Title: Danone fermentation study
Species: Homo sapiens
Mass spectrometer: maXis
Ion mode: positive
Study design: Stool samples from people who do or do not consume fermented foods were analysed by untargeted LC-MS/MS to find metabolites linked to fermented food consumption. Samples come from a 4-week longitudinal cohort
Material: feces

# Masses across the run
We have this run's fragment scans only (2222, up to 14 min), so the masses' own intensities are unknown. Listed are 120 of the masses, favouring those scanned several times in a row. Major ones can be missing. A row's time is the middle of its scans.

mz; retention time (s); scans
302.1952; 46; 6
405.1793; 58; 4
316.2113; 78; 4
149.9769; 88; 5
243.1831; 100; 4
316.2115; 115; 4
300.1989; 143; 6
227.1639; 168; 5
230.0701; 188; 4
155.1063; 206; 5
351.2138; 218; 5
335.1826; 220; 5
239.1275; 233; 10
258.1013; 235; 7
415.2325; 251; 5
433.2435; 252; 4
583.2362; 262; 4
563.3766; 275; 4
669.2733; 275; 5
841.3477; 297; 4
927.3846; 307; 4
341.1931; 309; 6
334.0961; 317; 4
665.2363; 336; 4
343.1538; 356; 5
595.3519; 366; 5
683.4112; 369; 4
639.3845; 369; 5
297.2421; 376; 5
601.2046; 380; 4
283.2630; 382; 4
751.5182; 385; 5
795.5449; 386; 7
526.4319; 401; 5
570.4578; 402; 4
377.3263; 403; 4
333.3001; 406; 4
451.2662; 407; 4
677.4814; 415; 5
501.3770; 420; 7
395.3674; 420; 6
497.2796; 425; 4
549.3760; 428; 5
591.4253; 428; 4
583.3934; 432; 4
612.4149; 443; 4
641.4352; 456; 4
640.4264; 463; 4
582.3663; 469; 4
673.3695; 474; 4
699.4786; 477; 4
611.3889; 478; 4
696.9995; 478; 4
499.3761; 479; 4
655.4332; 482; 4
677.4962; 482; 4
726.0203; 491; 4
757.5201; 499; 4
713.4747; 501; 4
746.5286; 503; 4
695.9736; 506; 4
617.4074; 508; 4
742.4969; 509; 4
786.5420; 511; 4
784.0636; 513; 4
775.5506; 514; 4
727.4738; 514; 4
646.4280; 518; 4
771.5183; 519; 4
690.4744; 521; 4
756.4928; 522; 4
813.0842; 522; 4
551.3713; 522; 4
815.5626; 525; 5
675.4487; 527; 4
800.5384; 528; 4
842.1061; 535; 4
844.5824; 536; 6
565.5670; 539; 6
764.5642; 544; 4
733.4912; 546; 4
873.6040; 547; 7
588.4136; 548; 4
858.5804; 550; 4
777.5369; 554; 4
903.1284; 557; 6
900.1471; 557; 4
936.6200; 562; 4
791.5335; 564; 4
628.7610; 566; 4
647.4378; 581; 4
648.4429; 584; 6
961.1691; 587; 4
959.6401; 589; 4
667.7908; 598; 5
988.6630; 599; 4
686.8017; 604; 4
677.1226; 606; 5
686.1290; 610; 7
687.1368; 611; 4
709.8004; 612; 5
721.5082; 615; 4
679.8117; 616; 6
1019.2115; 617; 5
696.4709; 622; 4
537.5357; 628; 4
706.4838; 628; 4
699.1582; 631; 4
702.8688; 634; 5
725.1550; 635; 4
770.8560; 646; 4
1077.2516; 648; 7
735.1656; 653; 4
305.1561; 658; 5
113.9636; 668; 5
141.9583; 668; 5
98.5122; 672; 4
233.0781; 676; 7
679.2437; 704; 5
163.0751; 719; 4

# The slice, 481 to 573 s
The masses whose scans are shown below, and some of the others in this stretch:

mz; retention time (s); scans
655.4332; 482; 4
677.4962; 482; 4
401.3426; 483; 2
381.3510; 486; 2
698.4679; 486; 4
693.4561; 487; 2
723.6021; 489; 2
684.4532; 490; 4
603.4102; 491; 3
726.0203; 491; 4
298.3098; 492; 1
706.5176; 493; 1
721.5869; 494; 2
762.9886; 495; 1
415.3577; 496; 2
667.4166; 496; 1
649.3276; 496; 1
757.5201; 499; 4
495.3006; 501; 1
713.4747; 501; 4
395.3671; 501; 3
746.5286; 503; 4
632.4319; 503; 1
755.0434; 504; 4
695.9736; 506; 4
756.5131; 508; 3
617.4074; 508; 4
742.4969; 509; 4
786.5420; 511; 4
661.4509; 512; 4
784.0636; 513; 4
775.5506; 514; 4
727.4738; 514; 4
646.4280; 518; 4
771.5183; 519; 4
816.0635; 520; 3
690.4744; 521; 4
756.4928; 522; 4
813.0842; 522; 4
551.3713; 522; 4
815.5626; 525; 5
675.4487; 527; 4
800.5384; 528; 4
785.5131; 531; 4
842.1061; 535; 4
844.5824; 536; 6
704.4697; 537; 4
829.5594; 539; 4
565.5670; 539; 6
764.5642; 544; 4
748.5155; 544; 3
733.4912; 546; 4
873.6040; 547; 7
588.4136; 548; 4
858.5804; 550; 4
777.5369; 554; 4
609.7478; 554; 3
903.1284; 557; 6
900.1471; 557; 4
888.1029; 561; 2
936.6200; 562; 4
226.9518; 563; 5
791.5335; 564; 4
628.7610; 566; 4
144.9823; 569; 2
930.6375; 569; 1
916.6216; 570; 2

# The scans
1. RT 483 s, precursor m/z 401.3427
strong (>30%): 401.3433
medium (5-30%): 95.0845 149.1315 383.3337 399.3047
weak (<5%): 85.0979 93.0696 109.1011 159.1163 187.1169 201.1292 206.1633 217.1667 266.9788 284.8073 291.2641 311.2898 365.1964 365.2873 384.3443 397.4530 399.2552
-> The ion is C27H45O2+. This scan alone may not settle the call.

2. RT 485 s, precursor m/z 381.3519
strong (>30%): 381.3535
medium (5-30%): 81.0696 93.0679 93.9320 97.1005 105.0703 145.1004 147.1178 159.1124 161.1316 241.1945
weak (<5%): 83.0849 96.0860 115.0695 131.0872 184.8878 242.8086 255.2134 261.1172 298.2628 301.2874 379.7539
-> Best ion formula, uncertain: C28H45+.

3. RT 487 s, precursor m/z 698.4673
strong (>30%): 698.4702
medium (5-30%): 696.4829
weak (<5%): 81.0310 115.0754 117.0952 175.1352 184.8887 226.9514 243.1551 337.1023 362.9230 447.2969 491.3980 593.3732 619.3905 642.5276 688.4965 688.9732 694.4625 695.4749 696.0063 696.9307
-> Fragments with one fitting formula: 115.0754 C6H11O2+.

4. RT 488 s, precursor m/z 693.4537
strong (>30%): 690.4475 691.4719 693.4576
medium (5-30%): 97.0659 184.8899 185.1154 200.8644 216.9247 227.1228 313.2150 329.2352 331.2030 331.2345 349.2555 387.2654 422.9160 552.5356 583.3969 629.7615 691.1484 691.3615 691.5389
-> The ion is C37H66NaO10+. This scan alone may not settle the call. Much of the strong signal is not assigned to this ion.

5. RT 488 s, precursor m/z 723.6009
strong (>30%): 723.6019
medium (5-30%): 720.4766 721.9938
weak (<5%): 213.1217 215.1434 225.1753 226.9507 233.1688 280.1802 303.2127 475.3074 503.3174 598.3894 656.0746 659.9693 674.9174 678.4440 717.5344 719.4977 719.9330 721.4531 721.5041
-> Best ion formula, uncertain: C44H80N2NaO4+. Another ion of the same compound would help confirm this.

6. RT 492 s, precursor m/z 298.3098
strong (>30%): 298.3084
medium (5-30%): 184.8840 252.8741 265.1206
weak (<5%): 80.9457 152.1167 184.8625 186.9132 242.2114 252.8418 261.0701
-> Best ion formula, uncertain: C19H40NO+.

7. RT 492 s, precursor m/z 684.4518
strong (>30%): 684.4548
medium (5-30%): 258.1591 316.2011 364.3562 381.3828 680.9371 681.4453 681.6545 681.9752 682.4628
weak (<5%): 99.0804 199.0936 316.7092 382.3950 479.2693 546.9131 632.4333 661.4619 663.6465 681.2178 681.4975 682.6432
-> Fragments with one fitting formula: 99.0804 C6H11O+.

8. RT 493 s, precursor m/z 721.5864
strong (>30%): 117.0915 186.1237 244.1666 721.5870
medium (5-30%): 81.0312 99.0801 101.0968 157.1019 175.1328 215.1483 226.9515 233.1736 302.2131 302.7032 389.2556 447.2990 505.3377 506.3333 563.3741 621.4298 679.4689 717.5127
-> Fragments with one fitting formula: 157.1019 C12H13+, 117.0915 C6H13O2+, 101.0968 C6H13O+.

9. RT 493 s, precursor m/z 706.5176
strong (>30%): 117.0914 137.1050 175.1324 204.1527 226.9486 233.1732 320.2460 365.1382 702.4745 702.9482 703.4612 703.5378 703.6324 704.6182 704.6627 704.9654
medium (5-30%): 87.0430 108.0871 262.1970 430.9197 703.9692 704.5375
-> Fragments with one fitting formula: 117.0914 C6H13O2+, 87.0430 C4H7O2+.

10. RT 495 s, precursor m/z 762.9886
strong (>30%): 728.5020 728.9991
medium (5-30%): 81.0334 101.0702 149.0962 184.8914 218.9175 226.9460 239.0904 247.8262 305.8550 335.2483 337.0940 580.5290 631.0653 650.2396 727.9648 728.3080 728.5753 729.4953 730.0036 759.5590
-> Precursor loses H2S to 728.9991. Fragments with one fitting formula: 149.0962 C10H13O+, 101.0702 C4H9N2O+.

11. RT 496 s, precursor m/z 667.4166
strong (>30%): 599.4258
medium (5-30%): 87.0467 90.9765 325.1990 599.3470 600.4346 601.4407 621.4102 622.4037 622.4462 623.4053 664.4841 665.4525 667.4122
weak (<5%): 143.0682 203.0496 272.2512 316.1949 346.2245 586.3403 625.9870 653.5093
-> Best ion formula, uncertain: C38H60NaO8+. This scan alone may not settle the call.
Fragment ions: m/z 667.4122 precursor | m/z 621.4102 C37H58NaO6+ (CH2O2 lost) | m/z 600.4346 C37H60O6+• | m/z 143.0682 C5H12NaO3+

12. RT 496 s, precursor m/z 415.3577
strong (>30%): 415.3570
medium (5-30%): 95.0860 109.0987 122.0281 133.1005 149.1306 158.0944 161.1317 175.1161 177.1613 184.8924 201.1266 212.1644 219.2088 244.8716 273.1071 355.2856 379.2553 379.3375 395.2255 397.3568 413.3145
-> Precursor loses 2 H2O to 379.3375. Fragments with one fitting formula: 161.1317 C12H17+, 133.1005 C10H13+, 95.0860 C7H11+.

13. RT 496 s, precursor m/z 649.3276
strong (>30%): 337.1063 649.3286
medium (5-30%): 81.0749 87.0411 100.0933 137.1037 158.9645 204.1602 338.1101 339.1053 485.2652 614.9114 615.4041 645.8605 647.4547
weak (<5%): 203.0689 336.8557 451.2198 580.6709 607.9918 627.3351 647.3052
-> Best ion formula, uncertain: C36H51NaO7P+. Another ion of the same compound would help confirm this.

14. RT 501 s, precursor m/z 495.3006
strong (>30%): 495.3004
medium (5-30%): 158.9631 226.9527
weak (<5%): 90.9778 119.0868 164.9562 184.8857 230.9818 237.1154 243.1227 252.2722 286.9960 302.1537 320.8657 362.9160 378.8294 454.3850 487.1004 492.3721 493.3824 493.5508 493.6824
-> The ion is C29H45NaO3P+. Another ion of the same compound would help confirm this.

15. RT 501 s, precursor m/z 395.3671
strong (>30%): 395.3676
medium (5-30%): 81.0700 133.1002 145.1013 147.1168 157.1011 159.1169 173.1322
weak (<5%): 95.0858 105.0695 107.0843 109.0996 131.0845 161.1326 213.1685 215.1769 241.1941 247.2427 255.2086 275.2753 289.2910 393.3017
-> Best ion formula, uncertain: C29H47+. Likely class: Steroids and steroid derivatives.
Fragment ions: m/z 395.3676 precursor | m/z 247.2427 C18H31+ | m/z 241.1941 C18H25+ | m/z 173.1322 C13H17+ | m/z 161.1326 C12H17+ | m/z 159.1169 C12H15+ | m/z 157.1011 C12H13+ | m/z 147.1168 C11H15+ | m/z 145.1013 C11H13+ | m/z 133.1002 C10H13+ | m/z 131.0845 C10H11+ | m/z 105.0695 C8H9+ | m/z 95.0858 C7H11+ | m/z 81.0700 C6H9+
Chance of each structure: Ikshusterol, CCC(CCC(C)C1CCC2C3C(O)C=C4CC(O)CCC4(C)C3CCC12C)C(C)C as [M+H-2H2O]+ (19%) | Stigmast-4-ene-3,6-diol, CCC(CCC(C)C1CCC2C3CC(O)C4=CC(O)CCC4(C)C3CCC12C)C(C)C as [M+H-2H2O]+ (4%) | CCC(CCC(C)C1CCC2C3C=CC4=CC=CCC4(C)C3CCC12C)C(C)C as [M+H]+ (4%) | something else (73%)

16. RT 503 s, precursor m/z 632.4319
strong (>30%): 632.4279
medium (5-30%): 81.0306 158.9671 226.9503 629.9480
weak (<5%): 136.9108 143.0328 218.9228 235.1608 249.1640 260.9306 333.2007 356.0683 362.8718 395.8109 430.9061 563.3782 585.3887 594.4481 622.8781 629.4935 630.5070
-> Best ion formula, uncertain: C33H63NO8P+. This scan alone may not settle the call.

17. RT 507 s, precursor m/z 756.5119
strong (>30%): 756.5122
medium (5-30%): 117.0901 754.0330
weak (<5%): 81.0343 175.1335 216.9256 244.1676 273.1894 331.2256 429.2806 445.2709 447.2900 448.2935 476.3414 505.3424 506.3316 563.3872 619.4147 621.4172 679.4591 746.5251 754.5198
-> Best ion formula, uncertain: C41H75NO9P+. This scan alone may not settle the call.
Fragment ions: m/z 756.5122 precursor | m/z 679.4591 C38H66NO7P+• | m/z 621.4172 C35H60NO6P+• | m/z 563.3872 C33H56O5P+ | m/z 505.3424 C30H50O4P+ | m/z 476.3414 C29H49O3P+• | m/z 447.2900 C26H42NO3P+• | m/z 445.2709 C23H42O6P+ | m/z 331.2256 C21H31O3+ | m/z 175.1335 C9H19O3+ | m/z 117.0901 C6H13O2+ | m/z 81.0343 C5H5O+

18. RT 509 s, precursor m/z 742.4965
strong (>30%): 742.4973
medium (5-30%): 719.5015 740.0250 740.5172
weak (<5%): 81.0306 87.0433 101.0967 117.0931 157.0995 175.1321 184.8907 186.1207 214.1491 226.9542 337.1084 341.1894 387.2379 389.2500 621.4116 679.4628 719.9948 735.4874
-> Fragments with one fitting formula: 101.0967 C6H13O+, 87.0433 C4H7O2+.

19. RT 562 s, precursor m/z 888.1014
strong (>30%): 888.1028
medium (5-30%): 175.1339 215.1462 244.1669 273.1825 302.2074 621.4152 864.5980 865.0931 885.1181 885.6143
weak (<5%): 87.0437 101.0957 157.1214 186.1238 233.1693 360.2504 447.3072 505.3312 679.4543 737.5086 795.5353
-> Fragments with one fitting formula: 87.0437 C4H7O2+.

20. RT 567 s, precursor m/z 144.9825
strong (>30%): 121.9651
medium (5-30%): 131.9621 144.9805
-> Reads as inorganic or metal-containing ion.

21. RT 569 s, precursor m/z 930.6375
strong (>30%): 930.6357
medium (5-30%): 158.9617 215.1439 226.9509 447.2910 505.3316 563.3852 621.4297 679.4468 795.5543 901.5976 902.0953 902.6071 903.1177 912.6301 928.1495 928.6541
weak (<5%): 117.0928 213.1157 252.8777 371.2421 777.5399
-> Precursor loses C2H4 to 902.6071.

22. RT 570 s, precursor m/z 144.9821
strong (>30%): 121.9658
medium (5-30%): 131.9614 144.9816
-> Reads as inorganic or metal-containing ion.

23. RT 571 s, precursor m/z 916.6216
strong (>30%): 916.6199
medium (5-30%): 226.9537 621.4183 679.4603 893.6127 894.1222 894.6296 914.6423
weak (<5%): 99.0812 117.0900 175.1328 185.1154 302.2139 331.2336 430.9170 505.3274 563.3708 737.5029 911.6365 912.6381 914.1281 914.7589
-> Fragments with one fitting formula: 99.0812 C6H11O+.

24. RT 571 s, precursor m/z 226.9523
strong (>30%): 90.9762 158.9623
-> Reads as salt cluster ion.

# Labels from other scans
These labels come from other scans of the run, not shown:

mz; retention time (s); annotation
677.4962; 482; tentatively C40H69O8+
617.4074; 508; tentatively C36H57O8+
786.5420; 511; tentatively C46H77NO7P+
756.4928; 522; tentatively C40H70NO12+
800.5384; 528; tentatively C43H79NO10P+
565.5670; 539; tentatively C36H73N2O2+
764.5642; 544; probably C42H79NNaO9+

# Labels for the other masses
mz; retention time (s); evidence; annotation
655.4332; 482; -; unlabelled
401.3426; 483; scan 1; probably C27H45O2+
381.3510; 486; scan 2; tentatively C28H45+
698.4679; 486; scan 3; unlabelled
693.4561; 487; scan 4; probably C37H66NaO10+ (the spectrum may be mixed)
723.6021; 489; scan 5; tentatively C44H80N2NaO4+
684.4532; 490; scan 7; unlabelled
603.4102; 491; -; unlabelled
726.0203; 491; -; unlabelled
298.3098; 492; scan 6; tentatively C19H40NO+
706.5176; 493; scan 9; unlabelled
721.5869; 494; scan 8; unlabelled
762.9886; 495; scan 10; unlabelled
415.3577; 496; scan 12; unlabelled
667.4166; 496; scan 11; tentatively C38H60NaO8+
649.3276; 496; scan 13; tentatively C36H51NaO7P+
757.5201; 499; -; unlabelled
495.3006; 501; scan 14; probably C29H45NaO3P+
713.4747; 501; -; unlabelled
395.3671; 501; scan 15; tentatively C29H47+
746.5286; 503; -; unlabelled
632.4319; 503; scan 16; tentatively C33H63NO8P+
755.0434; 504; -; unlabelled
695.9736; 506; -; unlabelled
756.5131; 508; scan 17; tentatively C41H75NO9P+
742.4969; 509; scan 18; unlabelled
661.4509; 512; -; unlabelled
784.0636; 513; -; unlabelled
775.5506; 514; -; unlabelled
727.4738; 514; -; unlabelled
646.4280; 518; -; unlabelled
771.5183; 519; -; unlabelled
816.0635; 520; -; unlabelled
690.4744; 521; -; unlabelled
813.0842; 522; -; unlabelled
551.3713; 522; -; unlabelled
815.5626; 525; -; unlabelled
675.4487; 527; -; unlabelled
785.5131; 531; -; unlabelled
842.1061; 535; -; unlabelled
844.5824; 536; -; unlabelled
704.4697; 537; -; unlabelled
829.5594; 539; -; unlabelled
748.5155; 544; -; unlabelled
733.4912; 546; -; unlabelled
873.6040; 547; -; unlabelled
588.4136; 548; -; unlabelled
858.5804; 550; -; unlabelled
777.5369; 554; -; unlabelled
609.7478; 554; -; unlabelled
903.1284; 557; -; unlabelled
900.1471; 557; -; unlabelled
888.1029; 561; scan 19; unlabelled
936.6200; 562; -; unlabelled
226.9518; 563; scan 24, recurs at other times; probably a salt cluster ion (perhaps background, or a peak's tail)
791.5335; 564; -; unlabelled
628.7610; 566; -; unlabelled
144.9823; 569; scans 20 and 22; probably an inorganic or metal-containing ion
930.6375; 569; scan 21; unlabelled
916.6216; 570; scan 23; unlabelled